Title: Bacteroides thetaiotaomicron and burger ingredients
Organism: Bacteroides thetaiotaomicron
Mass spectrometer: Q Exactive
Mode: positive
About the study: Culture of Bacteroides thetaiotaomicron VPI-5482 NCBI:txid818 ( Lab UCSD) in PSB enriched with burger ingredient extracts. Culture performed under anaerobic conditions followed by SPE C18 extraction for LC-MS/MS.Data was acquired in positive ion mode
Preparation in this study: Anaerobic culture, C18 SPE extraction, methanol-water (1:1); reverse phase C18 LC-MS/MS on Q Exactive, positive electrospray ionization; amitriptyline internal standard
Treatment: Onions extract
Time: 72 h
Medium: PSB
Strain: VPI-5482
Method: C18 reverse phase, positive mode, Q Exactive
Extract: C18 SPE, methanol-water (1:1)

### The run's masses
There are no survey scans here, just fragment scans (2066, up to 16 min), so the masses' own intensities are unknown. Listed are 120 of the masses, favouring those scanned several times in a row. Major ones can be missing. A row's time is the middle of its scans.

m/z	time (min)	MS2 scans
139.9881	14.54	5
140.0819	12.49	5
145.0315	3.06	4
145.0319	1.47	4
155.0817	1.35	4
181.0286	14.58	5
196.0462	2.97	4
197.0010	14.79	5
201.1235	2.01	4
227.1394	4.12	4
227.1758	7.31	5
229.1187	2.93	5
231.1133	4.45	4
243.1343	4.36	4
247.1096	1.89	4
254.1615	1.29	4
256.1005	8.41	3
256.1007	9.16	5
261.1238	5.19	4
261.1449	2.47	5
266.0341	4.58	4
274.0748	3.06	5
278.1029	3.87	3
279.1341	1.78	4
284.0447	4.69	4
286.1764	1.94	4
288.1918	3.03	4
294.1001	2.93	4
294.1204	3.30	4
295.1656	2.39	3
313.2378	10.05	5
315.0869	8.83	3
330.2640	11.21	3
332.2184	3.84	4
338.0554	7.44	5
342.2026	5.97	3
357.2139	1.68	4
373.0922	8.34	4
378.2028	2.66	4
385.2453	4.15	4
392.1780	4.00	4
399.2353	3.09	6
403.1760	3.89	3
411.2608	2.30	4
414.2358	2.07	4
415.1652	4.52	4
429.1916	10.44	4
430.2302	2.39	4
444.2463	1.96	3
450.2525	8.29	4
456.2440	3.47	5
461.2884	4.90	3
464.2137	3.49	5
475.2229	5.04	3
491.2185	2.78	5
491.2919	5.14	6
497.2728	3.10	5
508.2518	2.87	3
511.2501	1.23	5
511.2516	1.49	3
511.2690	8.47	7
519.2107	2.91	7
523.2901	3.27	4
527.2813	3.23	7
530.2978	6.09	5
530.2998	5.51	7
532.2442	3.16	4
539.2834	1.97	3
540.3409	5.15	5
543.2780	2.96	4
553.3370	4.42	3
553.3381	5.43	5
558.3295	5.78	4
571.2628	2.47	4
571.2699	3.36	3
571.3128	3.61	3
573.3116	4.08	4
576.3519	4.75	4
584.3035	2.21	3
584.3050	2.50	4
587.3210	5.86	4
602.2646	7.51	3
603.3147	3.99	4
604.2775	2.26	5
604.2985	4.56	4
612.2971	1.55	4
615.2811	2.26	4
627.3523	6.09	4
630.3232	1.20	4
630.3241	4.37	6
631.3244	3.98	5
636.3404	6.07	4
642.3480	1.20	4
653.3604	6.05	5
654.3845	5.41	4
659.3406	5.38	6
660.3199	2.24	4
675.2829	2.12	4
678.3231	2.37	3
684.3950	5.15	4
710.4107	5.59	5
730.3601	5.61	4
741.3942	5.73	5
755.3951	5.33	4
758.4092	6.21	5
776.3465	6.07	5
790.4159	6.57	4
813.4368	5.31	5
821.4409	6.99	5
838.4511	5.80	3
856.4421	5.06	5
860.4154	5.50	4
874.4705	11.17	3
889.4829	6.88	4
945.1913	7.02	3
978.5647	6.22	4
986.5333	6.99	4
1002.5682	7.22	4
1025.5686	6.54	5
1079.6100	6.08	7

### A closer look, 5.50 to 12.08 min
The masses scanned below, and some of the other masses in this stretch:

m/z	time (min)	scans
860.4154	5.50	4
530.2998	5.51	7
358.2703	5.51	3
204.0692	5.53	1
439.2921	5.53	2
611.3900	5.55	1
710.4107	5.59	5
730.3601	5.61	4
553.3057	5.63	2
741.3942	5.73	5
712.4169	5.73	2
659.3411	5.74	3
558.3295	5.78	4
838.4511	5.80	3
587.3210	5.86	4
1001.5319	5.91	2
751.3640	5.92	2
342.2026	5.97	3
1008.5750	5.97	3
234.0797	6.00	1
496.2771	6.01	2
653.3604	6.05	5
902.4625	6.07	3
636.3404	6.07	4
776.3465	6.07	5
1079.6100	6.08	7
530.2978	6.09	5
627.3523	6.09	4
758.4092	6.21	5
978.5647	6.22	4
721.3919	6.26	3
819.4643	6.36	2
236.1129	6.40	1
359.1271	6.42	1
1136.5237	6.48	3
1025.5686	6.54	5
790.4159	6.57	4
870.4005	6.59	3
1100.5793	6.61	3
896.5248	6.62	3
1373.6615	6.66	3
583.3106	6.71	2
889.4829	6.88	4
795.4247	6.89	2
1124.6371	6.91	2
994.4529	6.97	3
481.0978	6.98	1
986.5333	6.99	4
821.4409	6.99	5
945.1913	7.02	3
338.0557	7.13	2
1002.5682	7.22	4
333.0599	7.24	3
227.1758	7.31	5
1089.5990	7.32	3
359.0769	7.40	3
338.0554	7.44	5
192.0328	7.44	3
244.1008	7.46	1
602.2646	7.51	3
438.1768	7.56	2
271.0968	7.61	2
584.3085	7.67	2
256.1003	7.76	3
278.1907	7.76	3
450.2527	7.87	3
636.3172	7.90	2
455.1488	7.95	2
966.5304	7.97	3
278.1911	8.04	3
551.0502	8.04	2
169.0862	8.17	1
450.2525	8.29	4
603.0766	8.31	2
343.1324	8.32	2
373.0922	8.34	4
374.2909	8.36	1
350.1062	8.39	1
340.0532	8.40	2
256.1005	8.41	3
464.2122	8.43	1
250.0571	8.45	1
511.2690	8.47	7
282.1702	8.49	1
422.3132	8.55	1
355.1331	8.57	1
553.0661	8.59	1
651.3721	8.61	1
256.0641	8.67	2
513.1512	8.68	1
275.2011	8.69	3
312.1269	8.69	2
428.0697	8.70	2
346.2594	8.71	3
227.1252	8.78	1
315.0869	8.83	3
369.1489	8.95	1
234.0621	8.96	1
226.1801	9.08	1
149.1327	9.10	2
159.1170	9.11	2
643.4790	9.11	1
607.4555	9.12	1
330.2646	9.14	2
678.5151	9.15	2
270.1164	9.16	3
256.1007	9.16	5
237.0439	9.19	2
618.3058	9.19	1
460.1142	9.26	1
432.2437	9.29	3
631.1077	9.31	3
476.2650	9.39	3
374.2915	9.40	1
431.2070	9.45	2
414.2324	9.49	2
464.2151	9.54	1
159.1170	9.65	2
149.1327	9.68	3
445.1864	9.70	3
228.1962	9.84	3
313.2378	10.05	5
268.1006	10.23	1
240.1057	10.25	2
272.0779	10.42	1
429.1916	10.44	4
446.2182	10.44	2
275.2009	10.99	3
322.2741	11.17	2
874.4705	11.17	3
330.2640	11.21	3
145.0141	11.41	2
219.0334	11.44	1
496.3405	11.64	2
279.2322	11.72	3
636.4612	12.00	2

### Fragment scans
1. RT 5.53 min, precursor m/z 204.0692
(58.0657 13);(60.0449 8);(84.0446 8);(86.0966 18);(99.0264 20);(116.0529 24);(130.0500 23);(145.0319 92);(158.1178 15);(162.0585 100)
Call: Composition C8H14NO3S+; not identified further. Likely class: Carboxylic acids and derivatives.
Peaks:
- m/z 162.0585 C6H12NO2S+ (C2H2O lost)
- m/z 145.0319 C6H9O2S+ (C2H5NO lost)
- m/z 130.0500 C5H8NO3+ (C3H6S lost)
- m/z 116.0529 C5H10NS+ (C3H4O3 lost)
- m/z 99.0264 C5H7S+
- m/z 86.0966 C5H12N+
- m/z 84.0446 C4H6NO+
- m/z 60.0449 C2H6NO+
- m/z 58.0657 C3H8N+

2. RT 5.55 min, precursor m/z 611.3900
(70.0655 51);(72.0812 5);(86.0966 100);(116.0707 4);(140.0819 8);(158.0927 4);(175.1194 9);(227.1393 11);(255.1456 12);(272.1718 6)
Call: Ion formula probably C28H51N8O7+.
Peaks:
- m/z 272.1718 C11H22N5O3+
- m/z 255.1456 C11H19N4O3+
- m/z 227.1393 C11H19N2O3+
- m/z 175.1194 C6H15N4O2+
- m/z 158.0927 C6H12N3O2+
- m/z 140.0819 C6H10N3O+
- m/z 116.0707 C5H10NO2+
- m/z 86.0966 C5H12N+
- m/z 72.0812 C4H10N+
- m/z 70.0655 C4H8N+

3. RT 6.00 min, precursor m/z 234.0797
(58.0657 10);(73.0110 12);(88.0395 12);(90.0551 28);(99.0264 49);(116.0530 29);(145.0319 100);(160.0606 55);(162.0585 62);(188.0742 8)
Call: Ion C9H16NO4S+, likely [M+H]+ of C9H15NO4S; structure open. Likely class: Carboxylic acids and derivatives.
Ranked candidates for C9H15NO4S [M+H]+:
- C=CCSCC(NC(=O)C(C)O)C(=O)O (in silico) 0.15
- something else 0.85
Peaks:
- m/z 188.0742 C8H14NO2S+ (CH2O2 lost)
- m/z 162.0585 C6H12NO2S+ (C3H4O2 lost)
- m/z 160.0606 C6H10NO4+ (C3H6S lost)
- m/z 145.0319 C6H9O2S+ (C3H7NO2 lost)
- m/z 116.0530 C5H10NS+
- m/z 99.0264 C5H7S+
- m/z 90.0551 C3H8NO2+
- m/z 88.0395 C3H6NO2+
- m/z 73.0110 C3H5S+
- m/z 58.0657 C3H8N+

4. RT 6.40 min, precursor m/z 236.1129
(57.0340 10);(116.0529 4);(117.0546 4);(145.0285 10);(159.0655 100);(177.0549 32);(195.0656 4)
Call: Ion C9H18NO6+, likely [M+NH4]+ of C9H14O6; structure open.
Peaks:
- m/z 159.0655 C7H11O4+ (C2H7NO2 lost)
- m/z 57.0340 C3H5O+

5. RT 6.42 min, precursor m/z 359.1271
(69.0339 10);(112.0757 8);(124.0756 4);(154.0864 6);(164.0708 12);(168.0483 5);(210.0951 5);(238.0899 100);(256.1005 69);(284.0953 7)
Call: Ion C15H23N2O6S+, likely [M+H]+ of C15H22N2O6S; structure open. Likely class: Carboxylic acids and derivatives.
Peaks:
- m/z 284.0953 C13H18NO4S+ (C2H5NO2 lost)
- m/z 256.1005 C12H18NO3S+
- m/z 238.0899 C12H16NO2S+
- m/z 210.0951 C11H16NOS+
- m/z 168.0483 C8H10NOS+
- m/z 164.0708 C9H10NO2+
- m/z 154.0864 C8H12NO2+
- m/z 124.0756 C7H10NO+
- m/z 112.0757 C6H10NO+
- m/z 69.0339 C4H5O+

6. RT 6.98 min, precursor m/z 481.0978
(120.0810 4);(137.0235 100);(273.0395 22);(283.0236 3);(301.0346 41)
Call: Ion C21H21O13+, likely [M+H]+ of C21H20O13; structure open.
Peaks:
- m/z 301.0346 C15H9O7+
- m/z 273.0395 C14H9O6+
- m/z 137.0235 C7H5O3+

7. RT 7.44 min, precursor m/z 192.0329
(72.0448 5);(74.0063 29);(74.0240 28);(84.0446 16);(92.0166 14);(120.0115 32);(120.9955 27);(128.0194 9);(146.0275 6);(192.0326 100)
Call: Composition C6H10NO4S+; not identified further. Likely class: Carboxylic acids and derivatives.
Peaks:
- m/z 192.0326 precursor
- m/z 146.0275 C5H8NO2S+ (CH2O2 lost)
- m/z 120.9955 C3H5O3S+ (C3H5NO lost)
- m/z 120.0115 C3H6NO2S+ (C3H4O2 lost)
- m/z 92.0166 C2H6NOS+
- m/z 84.0446 C4H6NO+
- m/z 74.0240 C2H4NO2+
- m/z 74.0063 C2H4NS+
- m/z 72.0448 C3H6NO+

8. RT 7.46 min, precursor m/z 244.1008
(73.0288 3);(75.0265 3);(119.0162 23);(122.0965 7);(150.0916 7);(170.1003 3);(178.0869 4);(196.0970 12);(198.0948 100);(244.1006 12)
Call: Ion C11H18NO3S+; neutral C11H17NO3S, RDBE 4; structure open.
Peaks:
- m/z 244.1006 precursor
- m/z 198.0948 C10H16NOS+ (CH2O2 lost)
- m/z 196.0970 C10H14NO3+ (CH4S lost)
- m/z 150.0916 C9H12NO+ (C2H6O2S lost)
- m/z 122.0965 C8H12N+
- m/z 119.0162 C4H7O2S+

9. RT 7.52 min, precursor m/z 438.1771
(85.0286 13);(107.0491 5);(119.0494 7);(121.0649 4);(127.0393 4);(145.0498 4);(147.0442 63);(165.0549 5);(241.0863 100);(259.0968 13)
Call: Ion C21H28NO9+, likely [M+NH4]+ of C21H24O9; structure open. Likely class: Stilbenes.
Peaks:
- m/z 259.0968 C15H15O4+
- m/z 241.0863 C15H13O3+
- m/z 165.0549 C9H9O3+
- m/z 147.0442 C9H7O2+
- m/z 145.0498 C6H9O4+
- m/z 121.0649 C8H9O+
- m/z 119.0494 C8H7O+
- m/z 107.0491 C7H7O+
- m/z 85.0286 C4H5O2+

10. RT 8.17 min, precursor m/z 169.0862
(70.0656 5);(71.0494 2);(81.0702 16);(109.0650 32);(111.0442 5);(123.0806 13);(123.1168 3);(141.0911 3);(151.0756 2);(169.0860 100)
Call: Neutral losses: CH2O2 to 123.0806, C2H4O2 to 109.0650. By mass alone: 151.0756 C9H11O2+, 141.0911 C8H13O2+, 123.0806 C8H11O+, 111.0442 C6H7O2+, 109.0650 C7H9O+, 81.0702 C6H9+, 71.0494 C4H7O+. No formula scored well. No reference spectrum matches.

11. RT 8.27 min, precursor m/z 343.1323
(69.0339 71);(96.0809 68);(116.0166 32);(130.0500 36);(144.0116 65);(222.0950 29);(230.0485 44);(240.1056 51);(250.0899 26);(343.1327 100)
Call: Ion formula probably C15H23N2O5S+. Likely class: Carboxylic acids and derivatives.
Peaks:
- m/z 343.1327 precursor
- m/z 250.0899 C13H16NO2S+ (C2H7NO3 lost)
- m/z 240.1056 C12H18NO2S+
- m/z 230.0485 C9H12NO4S+
- m/z 222.0950 C12H16NOS+
- m/z 144.0116 C5H6NO2S+
- m/z 130.0500 C5H8NO3+
- m/z 116.0166 C4H6NOS+
- m/z 96.0809 C6H10N+
- m/z 69.0339 C4H5O+

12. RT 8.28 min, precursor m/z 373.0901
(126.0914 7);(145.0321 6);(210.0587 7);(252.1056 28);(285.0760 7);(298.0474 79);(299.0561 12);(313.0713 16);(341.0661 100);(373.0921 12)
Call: By mass alone: 126.0914 C7H12NO+. No formula scored well. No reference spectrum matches.

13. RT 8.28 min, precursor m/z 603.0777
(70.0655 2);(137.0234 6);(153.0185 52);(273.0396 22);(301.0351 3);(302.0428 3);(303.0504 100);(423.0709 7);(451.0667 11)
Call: Ion formula probably C30H19O14+.
Peaks:
- m/z 451.0667 C23H15O10+
- m/z 423.0709 C22H15O9+
- m/z 303.0504 C15H11O7+
- m/z 273.0396 C14H9O6+
- m/z 153.0185 C7H5O4+
- m/z 137.0234 C7H5O3+

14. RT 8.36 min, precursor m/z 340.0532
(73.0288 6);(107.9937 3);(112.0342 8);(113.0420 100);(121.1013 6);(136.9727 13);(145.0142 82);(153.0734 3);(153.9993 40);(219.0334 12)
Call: Neutral losses: C8H13NO5 to 136.9727. By mass alone: 121.1013 C9H13+, 73.0288 C3H5O2+. Tentative formulas, best first: C11H18NO7S2+, score 0.10. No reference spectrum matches.

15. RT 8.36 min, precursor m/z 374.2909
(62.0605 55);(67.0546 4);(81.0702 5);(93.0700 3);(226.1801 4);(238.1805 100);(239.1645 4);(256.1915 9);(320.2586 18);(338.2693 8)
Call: Composition C20H40NO5+; not identified further. Much of the strong signal is not assigned to this ion.

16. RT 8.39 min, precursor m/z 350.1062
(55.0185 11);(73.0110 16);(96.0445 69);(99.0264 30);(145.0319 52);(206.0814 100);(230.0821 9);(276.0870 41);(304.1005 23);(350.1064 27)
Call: Ion C17H20NO5S+, likely [M+H]+ of C17H19NO5S; structure open.
Ranked candidates for C17H19NO5S [M+H]+:
- C=CCSCC(NCc1cc(=O)oc2c(C)c(O)ccc12)C(=O)O (in silico) 0.11
- something else 0.89
Peaks:
- m/z 350.1064 precursor
- m/z 304.1005 C16H18NO3S+ (CH2O2 lost)
- m/z 276.0870 C14H14NO5+ (C3H6S lost)
- m/z 230.0821 C13H12NO3+
- m/z 206.0814 C11H12NO3+
- m/z 145.0319 C6H9O2S+
- m/z 99.0264 C5H7S+
- m/z 96.0445 C5H6NO+
- m/z 73.0110 C3H5S+
- m/z 55.0185 C3H3O+

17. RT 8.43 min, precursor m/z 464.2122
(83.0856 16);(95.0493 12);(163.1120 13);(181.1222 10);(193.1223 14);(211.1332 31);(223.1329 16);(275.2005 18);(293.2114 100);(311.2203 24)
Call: By mass alone: 163.1120 C11H15O+, 95.0493 C6H7O+, 83.0856 C6H11+. Tentative formulas, best first: C20H34NO11+, score 0.50. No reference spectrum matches.

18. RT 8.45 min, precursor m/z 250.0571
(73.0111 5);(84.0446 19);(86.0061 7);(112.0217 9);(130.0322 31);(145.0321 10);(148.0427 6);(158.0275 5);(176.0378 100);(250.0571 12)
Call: Formula only (level 4): C9H15NO3S2, [M+H]+.
Peaks:
- m/z 250.0571 precursor
- m/z 176.0378 C6H10NO3S+ (C3H6S lost)
- m/z 158.0275 C6H8NO2S+ (C3H8OS lost)
- m/z 148.0427 C5H10NO2S+
- m/z 145.0321 C6H9O2S+
- m/z 130.0322 C5H8NOS+
- m/z 112.0217 C5H6NS+
- m/z 86.0061 C3H4NS+
- m/z 84.0446 C4H6NO+
- m/z 73.0111 C3H5S+

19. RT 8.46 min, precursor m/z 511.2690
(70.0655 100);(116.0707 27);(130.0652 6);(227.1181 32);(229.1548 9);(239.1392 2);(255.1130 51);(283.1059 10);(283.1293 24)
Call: By mass alone: 130.0652 C9H8N+, 116.0707 C5H10NO2+, 70.0655 C4H8N+. Possible markers: 70.0655 (proline immonium). No formula scored well. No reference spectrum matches.

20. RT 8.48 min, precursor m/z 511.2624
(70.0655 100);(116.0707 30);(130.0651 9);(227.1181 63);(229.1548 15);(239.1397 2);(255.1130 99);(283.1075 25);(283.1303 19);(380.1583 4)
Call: By mass alone: 130.0651 C9H8N+, 116.0707 C5H10NO2+, 70.0655 C4H8N+. Possible markers: 70.0655 (proline immonium). No formula scored well. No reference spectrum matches.

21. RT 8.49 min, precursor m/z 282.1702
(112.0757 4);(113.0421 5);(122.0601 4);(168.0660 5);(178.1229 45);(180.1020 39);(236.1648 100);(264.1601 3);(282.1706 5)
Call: Ion C15H24NO4+, likely [M+H]+ of C15H23NO4; structure open. Likely class: Carboxylic acids and derivatives.
Peaks:
- m/z 282.1706 precursor
- m/z 236.1648 C14H22NO2+ (CH2O2 lost)
- m/z 180.1020 C10H14NO2+
- m/z 178.1229 C11H16NO+
- m/z 168.0660 C8H10NO3+
- m/z 122.0601 C7H8NO+
- m/z 112.0757 C6H10NO+

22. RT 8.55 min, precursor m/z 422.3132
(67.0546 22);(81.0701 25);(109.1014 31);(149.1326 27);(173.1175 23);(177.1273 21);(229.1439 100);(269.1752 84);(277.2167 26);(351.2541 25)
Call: A weak lead: MG 18:1;O3, C21H40O7, [M+NH4]+.
Peaks:
- m/z 351.2541 C21H35O4+
- m/z 277.2167 C18H29O2+
- m/z 229.1439 C12H21O4+
- m/z 177.1273 C12H17O+
- m/z 173.1175 C9H17O3+
- m/z 149.1326 C11H17+
- m/z 109.1014 C8H13+
- m/z 81.0701 C6H9+
- m/z 67.0546 C5H7+

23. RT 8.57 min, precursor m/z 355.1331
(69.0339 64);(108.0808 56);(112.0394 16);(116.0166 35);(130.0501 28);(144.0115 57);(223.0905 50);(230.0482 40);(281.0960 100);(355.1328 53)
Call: Ion C16H23N2O5S+, likely [M+H]+ of C16H22N2O5S; structure open.
Peaks:
- m/z 355.1328 precursor
- m/z 281.0960 C13H17N2O3S+ (C3H6O2 lost)
- m/z 230.0482 C9H12NO4S+
- m/z 223.0905 C11H15N2OS+
- m/z 144.0115 C5H6NO2S+
- m/z 130.0501 C5H8NO3+
- m/z 116.0166 C4H6NOS+
- m/z 112.0394 C5H6NO2+
- m/z 108.0808 C7H10N+
- m/z 69.0339 C4H5O+

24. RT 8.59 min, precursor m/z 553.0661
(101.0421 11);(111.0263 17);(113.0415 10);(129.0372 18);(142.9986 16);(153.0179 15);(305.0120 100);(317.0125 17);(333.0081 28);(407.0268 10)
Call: No formula scored well. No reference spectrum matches.

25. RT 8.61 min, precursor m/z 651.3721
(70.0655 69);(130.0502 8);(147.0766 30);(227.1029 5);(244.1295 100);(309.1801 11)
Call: Ion formula probably C31H51N6O9+.
Peaks:
- m/z 309.1801 C14H23N5O3+•
- m/z 244.1295 C10H18N3O4+
- m/z 227.1029 C10H15N2O4+
- m/z 147.0766 C5H11N2O3+
- m/z 130.0502 C5H8NO3+
- m/z 70.0655 C4H8N+

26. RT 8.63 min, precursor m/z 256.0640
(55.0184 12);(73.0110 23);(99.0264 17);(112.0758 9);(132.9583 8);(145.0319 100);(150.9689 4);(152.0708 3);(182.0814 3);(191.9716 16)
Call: Ion formula probably C11H14NO4S+.
Peaks:
- m/z 145.0319 C6H9O2S+
- m/z 132.9583 C3HO4S+
- m/z 112.0758 C6H10NO+
- m/z 99.0264 C5H7S+
- m/z 73.0110 C3H5S+
- m/z 55.0184 C3H3O+

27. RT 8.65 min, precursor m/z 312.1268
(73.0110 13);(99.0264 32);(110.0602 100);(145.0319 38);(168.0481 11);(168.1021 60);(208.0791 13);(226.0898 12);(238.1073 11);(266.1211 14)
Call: Ion C15H22NO4S+, likely [M+H]+ of C15H21NO4S; structure open. Likely class: Carboxylic acids and derivatives.
Peaks:
- m/z 266.1211 C14H20NO2S+ (CH2O2 lost)
- m/z 238.1073 C12H16NO4+ (C3H6S lost)
- m/z 226.0898 C11H16NO2S+ (C4H6O2 lost)
- m/z 208.0791 C11H14NOS+
- m/z 168.1021 C9H14NO2+
- m/z 168.0481 C8H10NOS+
- m/z 145.0319 C6H9O2S+
- m/z 110.0602 C6H8NO+
- m/z 99.0264 C5H7S+
- m/z 73.0110 C3H5S+

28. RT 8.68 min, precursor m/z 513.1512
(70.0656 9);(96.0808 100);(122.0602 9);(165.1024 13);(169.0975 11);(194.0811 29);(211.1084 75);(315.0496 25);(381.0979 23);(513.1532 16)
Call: By mass alone: 169.0975 C8H13N2O2+, 165.1024 C9H13N2O+, 122.0602 C7H8NO+, 96.0808 C6H10N+, 70.0656 C4H8N+. Tentative formulas, best first: C25H25N2O10+, score 0.49. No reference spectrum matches.

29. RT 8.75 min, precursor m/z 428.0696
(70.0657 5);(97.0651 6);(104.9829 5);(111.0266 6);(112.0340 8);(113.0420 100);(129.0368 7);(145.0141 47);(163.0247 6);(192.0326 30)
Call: By mass alone: 97.0651 C6H9O+, 70.0657 C4H8N+. No formula scored well. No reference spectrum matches.

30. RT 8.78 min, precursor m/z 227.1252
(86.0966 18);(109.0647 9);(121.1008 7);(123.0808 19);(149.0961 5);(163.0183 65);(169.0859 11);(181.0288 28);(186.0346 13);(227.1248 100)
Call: By mass alone: 86.0966 C5H12N+. Possible markers: 86.0966 (leucine or isoleucine immonium). No formula scored well. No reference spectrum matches.

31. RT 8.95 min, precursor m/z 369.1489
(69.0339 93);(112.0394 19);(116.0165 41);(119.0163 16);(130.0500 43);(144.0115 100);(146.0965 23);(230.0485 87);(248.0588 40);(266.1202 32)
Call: By mass alone: 146.0965 C10H12N+, 130.0500 C5H8NO3+, 112.0394 C5H6NO2+, 69.0339 C4H5O+. Tentative formulas, best first: C17H25N2O5S+, score 0.16. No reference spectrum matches.

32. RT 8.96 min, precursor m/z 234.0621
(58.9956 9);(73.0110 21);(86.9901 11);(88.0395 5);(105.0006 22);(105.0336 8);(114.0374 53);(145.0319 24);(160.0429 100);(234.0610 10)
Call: Ion C9H16NO2S2+, likely [M+H]+ of C9H15NO2S2; structure open. Likely class: Carboxylic acids and derivatives.
Peaks:
- m/z 234.0610 precursor
- m/z 160.0429 C6H10NO2S+ (C3H6S lost)
- m/z 145.0319 C6H9O2S+ (C3H7NS lost)
- m/z 114.0374 C5H8NS+
- m/z 105.0336 C7H5O+
- m/z 105.0006 C3H5O2S+
- m/z 88.0395 C3H6NO2+
- m/z 86.9901 C3H3OS+
- m/z 73.0110 C3H5S+
- m/z 58.9956 C2H3S+

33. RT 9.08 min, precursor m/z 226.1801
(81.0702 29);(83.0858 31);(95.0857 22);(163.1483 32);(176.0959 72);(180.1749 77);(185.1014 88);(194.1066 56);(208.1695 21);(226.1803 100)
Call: Composition C13H24NO2+; not identified further.
Peaks:
- m/z 226.1803 precursor
- m/z 208.1695 C13H22NO+ (H2O lost)
- m/z 180.1749 C12H22N+ (CH2O2 lost)
- m/z 163.1483 C12H19+ (CH5NO2 lost)
- m/z 95.0857 C7H11+
- m/z 83.0858 C6H11+
- m/z 81.0702 C6H9+

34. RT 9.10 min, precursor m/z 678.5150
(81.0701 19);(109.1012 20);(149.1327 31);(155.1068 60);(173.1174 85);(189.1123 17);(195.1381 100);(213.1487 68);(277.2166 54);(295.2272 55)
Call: Ion C36H72NO10+, likely [M+NH4]+ of C36H68O10; structure open.
Peaks:
- m/z 295.2272 C18H31O3+
- m/z 277.2166 C18H29O2+
- m/z 213.1487 C12H21O3+
- m/z 195.1381 C12H19O2+
- m/z 189.1123 C9H17O4+
- m/z 173.1174 C9H17O3+
- m/z 155.1068 C9H15O2+
- m/z 149.1327 C11H17+
- m/z 109.1012 C8H13+
- m/z 81.0701 C6H9+

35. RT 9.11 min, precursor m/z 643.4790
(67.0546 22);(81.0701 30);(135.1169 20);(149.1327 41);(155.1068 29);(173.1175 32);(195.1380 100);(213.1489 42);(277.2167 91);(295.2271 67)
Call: Comes out with scan 34, and together they fit one molecule, C36H68O10, as [M+NH4]+ there and [M+H-H2O]+ here. That would make the ion C36H67O9+.
Peaks:
- m/z 295.2271 C18H31O3+
- m/z 277.2167 C18H29O2+
- m/z 213.1489 C12H21O3+
- m/z 195.1380 C12H19O2+
- m/z 173.1175 C9H17O3+
- m/z 155.1068 C9H15O2+
- m/z 149.1327 C11H17+
- m/z 135.1169 C10H15+
- m/z 81.0701 C6H9+
- m/z 67.0546 C5H7+

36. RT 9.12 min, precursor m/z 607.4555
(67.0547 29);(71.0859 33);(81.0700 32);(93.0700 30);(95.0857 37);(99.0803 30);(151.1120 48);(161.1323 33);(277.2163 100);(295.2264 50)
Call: Ion formula probably C36H63O7+. This ion alone may not settle the call.
Peaks:
- m/z 295.2264 C18H31O3+
- m/z 277.2163 C18H29O2+
- m/z 161.1323 C12H17+
- m/z 151.1120 C10H15O+
- m/z 99.0803 C6H11O+
- m/z 95.0857 C7H11+
- m/z 93.0700 C7H9+
- m/z 81.0700 C6H9+
- m/z 71.0859 C5H11+
- m/z 67.0547 C5H7+

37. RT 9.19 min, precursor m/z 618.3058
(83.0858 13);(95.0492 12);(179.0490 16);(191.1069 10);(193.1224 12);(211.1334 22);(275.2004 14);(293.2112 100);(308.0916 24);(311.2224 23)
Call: Ion formula probably C28H48N3O10S+. The call may need more than this one scan.
Peaks:
- m/z 311.2224 C18H31O4+
- m/z 293.2112 C18H29O3+
- m/z 275.2004 C18H27O2+
- m/z 211.1334 C12H19O3+
- m/z 193.1224 C12H17O2+
- m/z 191.1069 C12H15O2+
- m/z 95.0492 C6H7O+
- m/z 83.0858 C6H11+

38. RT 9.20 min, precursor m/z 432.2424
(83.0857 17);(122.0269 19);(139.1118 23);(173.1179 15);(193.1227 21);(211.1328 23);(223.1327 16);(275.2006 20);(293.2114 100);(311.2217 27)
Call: Ion formula probably C21H38NO6S+.
Peaks:
- m/z 311.2217 C18H31O4+
- m/z 293.2114 C18H29O3+
- m/z 275.2006 C18H27O2+
- m/z 223.1327 C13H19O3+
- m/z 211.1328 C12H19O3+
- m/z 193.1227 C12H17O2+
- m/z 173.1179 C9H17O3+
- m/z 139.1118 C9H15O+
- m/z 122.0269 C3H8NO2S+
- m/z 83.0857 C6H11+

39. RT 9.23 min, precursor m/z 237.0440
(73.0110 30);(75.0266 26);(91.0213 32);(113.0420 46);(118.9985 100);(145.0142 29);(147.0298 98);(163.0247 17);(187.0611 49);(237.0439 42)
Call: Ion C9H17OS3+, likely [M+H]+ of C9H16OS3; structure open.
Peaks:
- m/z 237.0439 precursor
- m/z 187.0611 C9H15S2+ (H2OS lost)
- m/z 163.0247 C6H11OS2+ (C3H6S lost)
- m/z 147.0298 C6H11S2+ (C3H6OS lost)
- m/z 145.0142 C6H9S2+ (C3H8OS lost)
- m/z 118.9985 C4H7S2+
- m/z 113.0420 C6H9S+
- m/z 91.0213 C3H7OS+
- m/z 75.0266 C3H7S+
- m/z 73.0110 C3H5S+

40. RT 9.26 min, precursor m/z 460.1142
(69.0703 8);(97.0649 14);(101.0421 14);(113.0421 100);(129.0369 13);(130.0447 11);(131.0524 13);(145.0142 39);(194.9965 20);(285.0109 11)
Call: By mass alone: 97.0649 C6H9O+, 69.0703 C5H9+. No formula scored well. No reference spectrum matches.

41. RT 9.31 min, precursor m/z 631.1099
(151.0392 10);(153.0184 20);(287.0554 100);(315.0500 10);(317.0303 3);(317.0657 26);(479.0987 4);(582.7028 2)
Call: Ion formula probably C32H23O14+.
Ranked candidates for C32H22O14 [M+H]+:
- COc1cc(O)c2c(=O)c(O)c(-c3ccc4c(c3)OC3(O)C(=O)c5c(O)cc(O)cc5OC3(c3ccc(O)c(OC)c3)O4)oc2c1 (in silico) 0.07
- COc1cc(O)c2c(=O)c(O)c(-c3ccc4c(c3)OC3(O)C(=O)c5c(O)cc(O)cc5OC3(c3ccc(OC)c(O)c3)O4)oc2c1 (in silico) 0.04
- something else 0.89
Peaks:
- m/z 317.0657 C16H13O7+
- m/z 315.0500 C16H11O7+
- m/z 287.0554 C15H11O6+
- m/z 153.0184 C7H5O4+
- m/z 151.0392 C8H7O3+

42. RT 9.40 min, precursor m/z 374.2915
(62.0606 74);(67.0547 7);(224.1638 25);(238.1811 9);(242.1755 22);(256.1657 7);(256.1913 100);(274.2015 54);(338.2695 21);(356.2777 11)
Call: Ion formula probably C20H40NO5+. This scan alone may not settle the call.
Peaks:
- m/z 338.2695 C20H36NO3+ (2 H2O lost)
- m/z 274.2015 C14H28NO4+
- m/z 256.1913 C14H26NO3+
- m/z 242.1755 C13H24NO3+
- m/z 67.0547 C5H7+

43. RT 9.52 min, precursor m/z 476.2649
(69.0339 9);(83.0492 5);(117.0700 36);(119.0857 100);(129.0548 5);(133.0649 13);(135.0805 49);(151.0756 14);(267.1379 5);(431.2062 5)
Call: Ion formula probably C26H38NO7+.
Peaks:
- m/z 431.2062 C24H31O7+ (C2H7N lost)
- m/z 267.1379 C18H19O2+
- m/z 151.0756 C9H11O2+
- m/z 135.0805 C9H11O+
- m/z 133.0649 C9H9O+
- m/z 129.0548 C6H9O3+
- m/z 119.0857 C9H11+
- m/z 117.0700 C9H9+
- m/z 83.0492 C5H7O+
- m/z 69.0339 C4H5O+

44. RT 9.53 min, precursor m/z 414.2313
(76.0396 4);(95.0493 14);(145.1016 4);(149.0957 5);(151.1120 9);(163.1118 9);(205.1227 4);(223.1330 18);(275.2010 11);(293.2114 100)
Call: Tentative formulas, best first: C21H36NO5S+, score 0.89. Top candidate: [M+H]+ of C21H35NO5S. Under C21H36NO5S+: assigned ions: 293.2114 C18H29O3+, 275.2010 C18H27O2+, 223.1330 C13H19O3+, 163.1118 C11H15O+, 151.1120 C10H15O+, 149.0957 C10H13O+, 95.0493 C6H7O+, 76.0396 C2H6NO2+. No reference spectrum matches.

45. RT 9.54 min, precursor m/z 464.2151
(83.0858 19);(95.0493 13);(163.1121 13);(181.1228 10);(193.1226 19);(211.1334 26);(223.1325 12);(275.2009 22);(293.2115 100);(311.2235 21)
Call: By mass alone: 163.1121 C11H15O+, 95.0493 C6H7O+, 83.0858 C6H11+. No formula scored well. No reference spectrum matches.

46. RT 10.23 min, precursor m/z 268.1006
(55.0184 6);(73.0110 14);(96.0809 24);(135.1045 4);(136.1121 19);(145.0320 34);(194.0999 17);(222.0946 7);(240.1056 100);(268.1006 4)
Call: Best formula C13H17NO3S as [M+H]+; not identified further.
Peaks:
- m/z 268.1006 precursor
- m/z 240.1056 C12H18NO2S+ (CO lost)
- m/z 222.0946 C12H16NOS+ (CH2O2 lost)
- m/z 194.0999 C11H16NS+ (C2H2O3 lost)
- m/z 145.0320 C6H9O2S+
- m/z 136.1121 C9H14N+
- m/z 96.0809 C6H10N+
- m/z 73.0110 C3H5S+
- m/z 55.0184 C3H3O+

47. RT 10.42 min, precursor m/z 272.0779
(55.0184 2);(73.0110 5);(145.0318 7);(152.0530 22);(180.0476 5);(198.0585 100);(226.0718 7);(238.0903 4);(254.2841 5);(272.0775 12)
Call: Ion C12H18NO2S2+, likely [M+H]+ of C12H17NO2S2; structure open.
Peaks:
- m/z 272.0775 precursor
- m/z 226.0718 C11H16NS2+ (CH2O2 lost)
- m/z 198.0585 C9H12NO2S+ (C3H6S lost)
- m/z 180.0476 C9H10NOS+ (C3H8OS lost)
- m/z 152.0530 C8H10NS+
- m/z 145.0318 C6H9O2S+
- m/z 73.0110 C3H5S+

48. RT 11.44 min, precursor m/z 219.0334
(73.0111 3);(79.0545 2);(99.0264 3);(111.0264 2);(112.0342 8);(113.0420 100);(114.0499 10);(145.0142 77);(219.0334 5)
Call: Composition C9H15S3+; not identified further.
Ranked candidates for C9H14S3 [M+H]+:
- 2-[(prop-2-enyldisulfanyl)methyl]-3,4-dihydro-2H-thiopyran, C=CCSSCC1CCC=CS1 0.20
- 3-[(prop-2-enyldisulfanyl)methyl]-3,4-dihydro-2H-thiopyran, C=CCSSCC1CC=CSC1 0.04
- something else 0.76
Peaks:
- m/z 219.0334 precursor
- m/z 145.0142 C6H9S2+ (C3H6S lost)
- m/z 113.0420 C6H9S+

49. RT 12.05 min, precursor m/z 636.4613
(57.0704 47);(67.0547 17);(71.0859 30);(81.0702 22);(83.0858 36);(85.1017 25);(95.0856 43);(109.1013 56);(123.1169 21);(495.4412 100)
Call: phosphatidylethanolamine; PE 28:0; C33H66NO8P; [M+H]+.
Peaks:
- m/z 495.4412 C31H59O4+
- m/z 123.1169 C9H15+
- m/z 109.1013 C8H13+
- m/z 95.0856 C7H11+
- m/z 85.1017 C6H13+
- m/z 83.0858 C6H11+
- m/z 81.0702 C6H9+
- m/z 71.0859 C5H11+
- m/z 67.0547 C5H7+
- m/z 57.0704 C4H9+

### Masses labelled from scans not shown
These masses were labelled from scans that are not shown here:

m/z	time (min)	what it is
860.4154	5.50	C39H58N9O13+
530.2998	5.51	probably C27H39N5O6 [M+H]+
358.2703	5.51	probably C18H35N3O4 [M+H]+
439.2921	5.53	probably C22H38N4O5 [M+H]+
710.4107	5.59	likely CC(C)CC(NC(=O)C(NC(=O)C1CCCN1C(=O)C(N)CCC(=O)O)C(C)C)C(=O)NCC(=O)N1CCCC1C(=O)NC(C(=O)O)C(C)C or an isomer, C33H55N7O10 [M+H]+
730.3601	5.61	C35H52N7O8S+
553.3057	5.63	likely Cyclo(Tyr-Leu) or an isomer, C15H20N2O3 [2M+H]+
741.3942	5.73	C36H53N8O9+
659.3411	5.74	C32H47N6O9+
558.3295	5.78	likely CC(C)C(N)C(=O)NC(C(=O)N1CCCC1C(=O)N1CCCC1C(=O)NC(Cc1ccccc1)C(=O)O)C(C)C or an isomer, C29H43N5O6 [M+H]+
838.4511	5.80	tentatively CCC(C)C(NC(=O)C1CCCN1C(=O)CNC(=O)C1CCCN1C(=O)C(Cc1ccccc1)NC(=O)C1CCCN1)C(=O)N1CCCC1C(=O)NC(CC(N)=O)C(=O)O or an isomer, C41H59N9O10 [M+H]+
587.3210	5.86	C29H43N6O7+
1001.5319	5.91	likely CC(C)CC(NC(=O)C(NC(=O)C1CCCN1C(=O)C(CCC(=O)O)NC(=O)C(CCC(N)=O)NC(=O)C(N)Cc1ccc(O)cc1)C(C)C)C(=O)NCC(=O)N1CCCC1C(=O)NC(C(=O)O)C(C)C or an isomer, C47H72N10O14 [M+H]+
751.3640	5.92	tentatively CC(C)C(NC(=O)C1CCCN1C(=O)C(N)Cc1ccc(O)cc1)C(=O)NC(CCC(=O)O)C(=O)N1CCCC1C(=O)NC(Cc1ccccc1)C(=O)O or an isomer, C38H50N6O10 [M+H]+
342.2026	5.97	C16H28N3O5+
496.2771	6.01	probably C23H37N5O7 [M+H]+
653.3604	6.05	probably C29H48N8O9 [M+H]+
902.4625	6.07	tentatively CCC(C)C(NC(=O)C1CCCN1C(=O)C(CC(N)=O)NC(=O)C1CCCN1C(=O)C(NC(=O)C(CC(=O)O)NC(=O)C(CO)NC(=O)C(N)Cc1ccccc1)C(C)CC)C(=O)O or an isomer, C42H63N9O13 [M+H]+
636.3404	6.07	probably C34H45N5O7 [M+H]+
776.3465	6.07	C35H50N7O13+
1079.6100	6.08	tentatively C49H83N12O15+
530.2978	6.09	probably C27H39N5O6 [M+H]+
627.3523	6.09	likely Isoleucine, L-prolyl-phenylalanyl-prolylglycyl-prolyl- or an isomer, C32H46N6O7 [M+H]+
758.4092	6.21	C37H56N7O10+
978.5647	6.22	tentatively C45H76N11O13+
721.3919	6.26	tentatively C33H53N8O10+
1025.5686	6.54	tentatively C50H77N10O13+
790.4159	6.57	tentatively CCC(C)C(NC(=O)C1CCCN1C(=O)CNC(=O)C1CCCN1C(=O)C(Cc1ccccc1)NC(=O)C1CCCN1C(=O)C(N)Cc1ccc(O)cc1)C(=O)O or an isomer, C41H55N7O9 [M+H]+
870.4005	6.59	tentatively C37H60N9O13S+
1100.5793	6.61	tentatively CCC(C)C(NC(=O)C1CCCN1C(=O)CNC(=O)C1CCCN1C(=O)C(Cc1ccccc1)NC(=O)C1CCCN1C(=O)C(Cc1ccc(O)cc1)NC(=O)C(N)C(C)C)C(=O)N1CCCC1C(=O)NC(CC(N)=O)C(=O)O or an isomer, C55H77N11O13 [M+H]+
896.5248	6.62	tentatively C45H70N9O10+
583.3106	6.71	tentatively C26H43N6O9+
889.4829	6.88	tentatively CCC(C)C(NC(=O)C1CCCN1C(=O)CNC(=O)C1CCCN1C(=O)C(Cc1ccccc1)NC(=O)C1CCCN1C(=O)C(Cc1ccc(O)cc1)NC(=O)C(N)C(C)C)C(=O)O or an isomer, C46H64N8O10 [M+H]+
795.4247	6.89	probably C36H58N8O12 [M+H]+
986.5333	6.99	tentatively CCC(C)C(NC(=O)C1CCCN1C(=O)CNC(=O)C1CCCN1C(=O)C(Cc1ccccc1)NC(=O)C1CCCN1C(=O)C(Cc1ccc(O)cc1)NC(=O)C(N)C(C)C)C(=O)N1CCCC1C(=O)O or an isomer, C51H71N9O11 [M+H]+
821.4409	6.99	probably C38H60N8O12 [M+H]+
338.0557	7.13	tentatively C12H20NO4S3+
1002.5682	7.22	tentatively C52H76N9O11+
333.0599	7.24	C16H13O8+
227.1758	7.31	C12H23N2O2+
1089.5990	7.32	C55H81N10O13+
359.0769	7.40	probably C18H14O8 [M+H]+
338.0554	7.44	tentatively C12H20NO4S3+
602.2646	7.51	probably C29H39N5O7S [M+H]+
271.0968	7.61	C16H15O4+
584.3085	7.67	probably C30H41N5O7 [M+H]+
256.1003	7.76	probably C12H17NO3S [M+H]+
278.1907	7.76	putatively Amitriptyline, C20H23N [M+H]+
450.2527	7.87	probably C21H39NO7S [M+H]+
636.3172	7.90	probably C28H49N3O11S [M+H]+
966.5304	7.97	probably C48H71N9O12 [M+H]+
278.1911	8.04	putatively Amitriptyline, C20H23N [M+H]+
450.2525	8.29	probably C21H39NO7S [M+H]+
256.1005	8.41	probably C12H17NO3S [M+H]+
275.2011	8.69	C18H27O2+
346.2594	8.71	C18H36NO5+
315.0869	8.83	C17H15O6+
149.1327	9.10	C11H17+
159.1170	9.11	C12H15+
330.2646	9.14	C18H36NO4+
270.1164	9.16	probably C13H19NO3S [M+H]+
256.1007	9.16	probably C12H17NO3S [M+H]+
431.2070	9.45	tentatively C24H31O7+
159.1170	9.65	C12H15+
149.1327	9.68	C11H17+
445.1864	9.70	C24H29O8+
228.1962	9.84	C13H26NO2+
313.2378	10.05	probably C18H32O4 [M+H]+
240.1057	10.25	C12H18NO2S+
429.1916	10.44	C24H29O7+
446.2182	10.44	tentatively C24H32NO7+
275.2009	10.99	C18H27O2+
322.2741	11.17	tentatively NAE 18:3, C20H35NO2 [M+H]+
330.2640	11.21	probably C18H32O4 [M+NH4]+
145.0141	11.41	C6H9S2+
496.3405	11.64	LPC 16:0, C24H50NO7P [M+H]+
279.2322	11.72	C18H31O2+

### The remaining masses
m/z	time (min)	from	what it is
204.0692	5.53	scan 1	C8H14NO3S+
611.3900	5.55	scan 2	tentatively C28H51N8O7+
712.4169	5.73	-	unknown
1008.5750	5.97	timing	probably [2M+NH4]+ of the molecule that gives 496.2771 (C23H37N5O7)
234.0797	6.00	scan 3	probably C9H15NO4S [M+H]+
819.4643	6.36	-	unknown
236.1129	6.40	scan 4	probably C9H14O6 [M+NH4]+
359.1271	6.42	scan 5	probably C15H22N2O6S [M+H]+
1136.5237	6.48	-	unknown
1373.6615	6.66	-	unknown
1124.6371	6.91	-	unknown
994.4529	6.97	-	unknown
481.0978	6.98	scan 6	probably C21H20O13 [M+H]+
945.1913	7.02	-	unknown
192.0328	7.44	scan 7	C6H10NO4S+
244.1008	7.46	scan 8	C11H18NO3S+
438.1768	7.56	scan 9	probably C21H24O9 [M+NH4]+
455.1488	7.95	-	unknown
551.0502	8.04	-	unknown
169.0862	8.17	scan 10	unknown
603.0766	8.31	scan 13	tentatively C30H19O14+
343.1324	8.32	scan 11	tentatively C15H23N2O5S+
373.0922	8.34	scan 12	unknown
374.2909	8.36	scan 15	probably C20H40NO5+ (the spectrum may be mixed)
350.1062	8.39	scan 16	probably C17H19NO5S [M+H]+
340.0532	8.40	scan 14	unknown
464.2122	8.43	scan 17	unknown
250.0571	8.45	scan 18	probably C9H15NO3S2 [M+H]+
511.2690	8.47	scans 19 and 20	unknown
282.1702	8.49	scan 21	probably C15H23NO4 [M+H]+
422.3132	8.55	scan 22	tentatively MG 18:1;O3, C21H40O7 [M+NH4]+
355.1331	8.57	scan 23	probably C16H22N2O5S [M+H]+
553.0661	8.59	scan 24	unknown
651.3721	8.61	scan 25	tentatively C31H51N6O9+
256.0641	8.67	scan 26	tentatively C11H14NO4S+
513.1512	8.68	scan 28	unknown
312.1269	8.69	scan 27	probably C15H21NO4S [M+H]+
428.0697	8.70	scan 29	unknown
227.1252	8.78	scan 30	unknown
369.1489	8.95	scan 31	unknown
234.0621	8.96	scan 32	probably C9H15NO2S2 [M+H]+
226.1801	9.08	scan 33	C13H24NO2+
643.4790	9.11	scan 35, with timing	probably [M+H-H2O]+ of the molecule that gives 678.5151 (C36H68O10)
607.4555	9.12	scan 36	tentatively C36H63O7+
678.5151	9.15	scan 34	probably C36H68O10 [M+NH4]+
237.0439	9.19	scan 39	probably C9H16OS3 [M+H]+
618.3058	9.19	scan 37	tentatively C28H48N3O10S+
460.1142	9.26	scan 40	unknown
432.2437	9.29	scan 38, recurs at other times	tentatively C21H38NO6S+ (perhaps background, or a peak's tail)
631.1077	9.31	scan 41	tentatively C32H23O14+
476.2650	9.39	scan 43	tentatively C26H38NO7+
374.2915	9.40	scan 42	tentatively C20H40NO5+
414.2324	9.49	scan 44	unknown
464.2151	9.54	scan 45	unknown
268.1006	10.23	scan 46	probably C13H17NO3S [M+H]+
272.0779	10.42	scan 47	probably C12H17NO2S2 [M+H]+
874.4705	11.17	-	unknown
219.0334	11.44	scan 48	C9H15S3+
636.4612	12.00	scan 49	PE 28:0, C33H66NO8P [M+H]+

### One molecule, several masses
- At 6.01 min, 2 masses probably come from one molecule, C23H37N5O7: 496.2771 [M+H]+ and 1008.5750 [2M+NH4]+.
- At 9.15 min, 2 masses probably come from one molecule, C36H68O10: 678.5151 [M+NH4]+ and 643.4790 [M+H-H2O]+.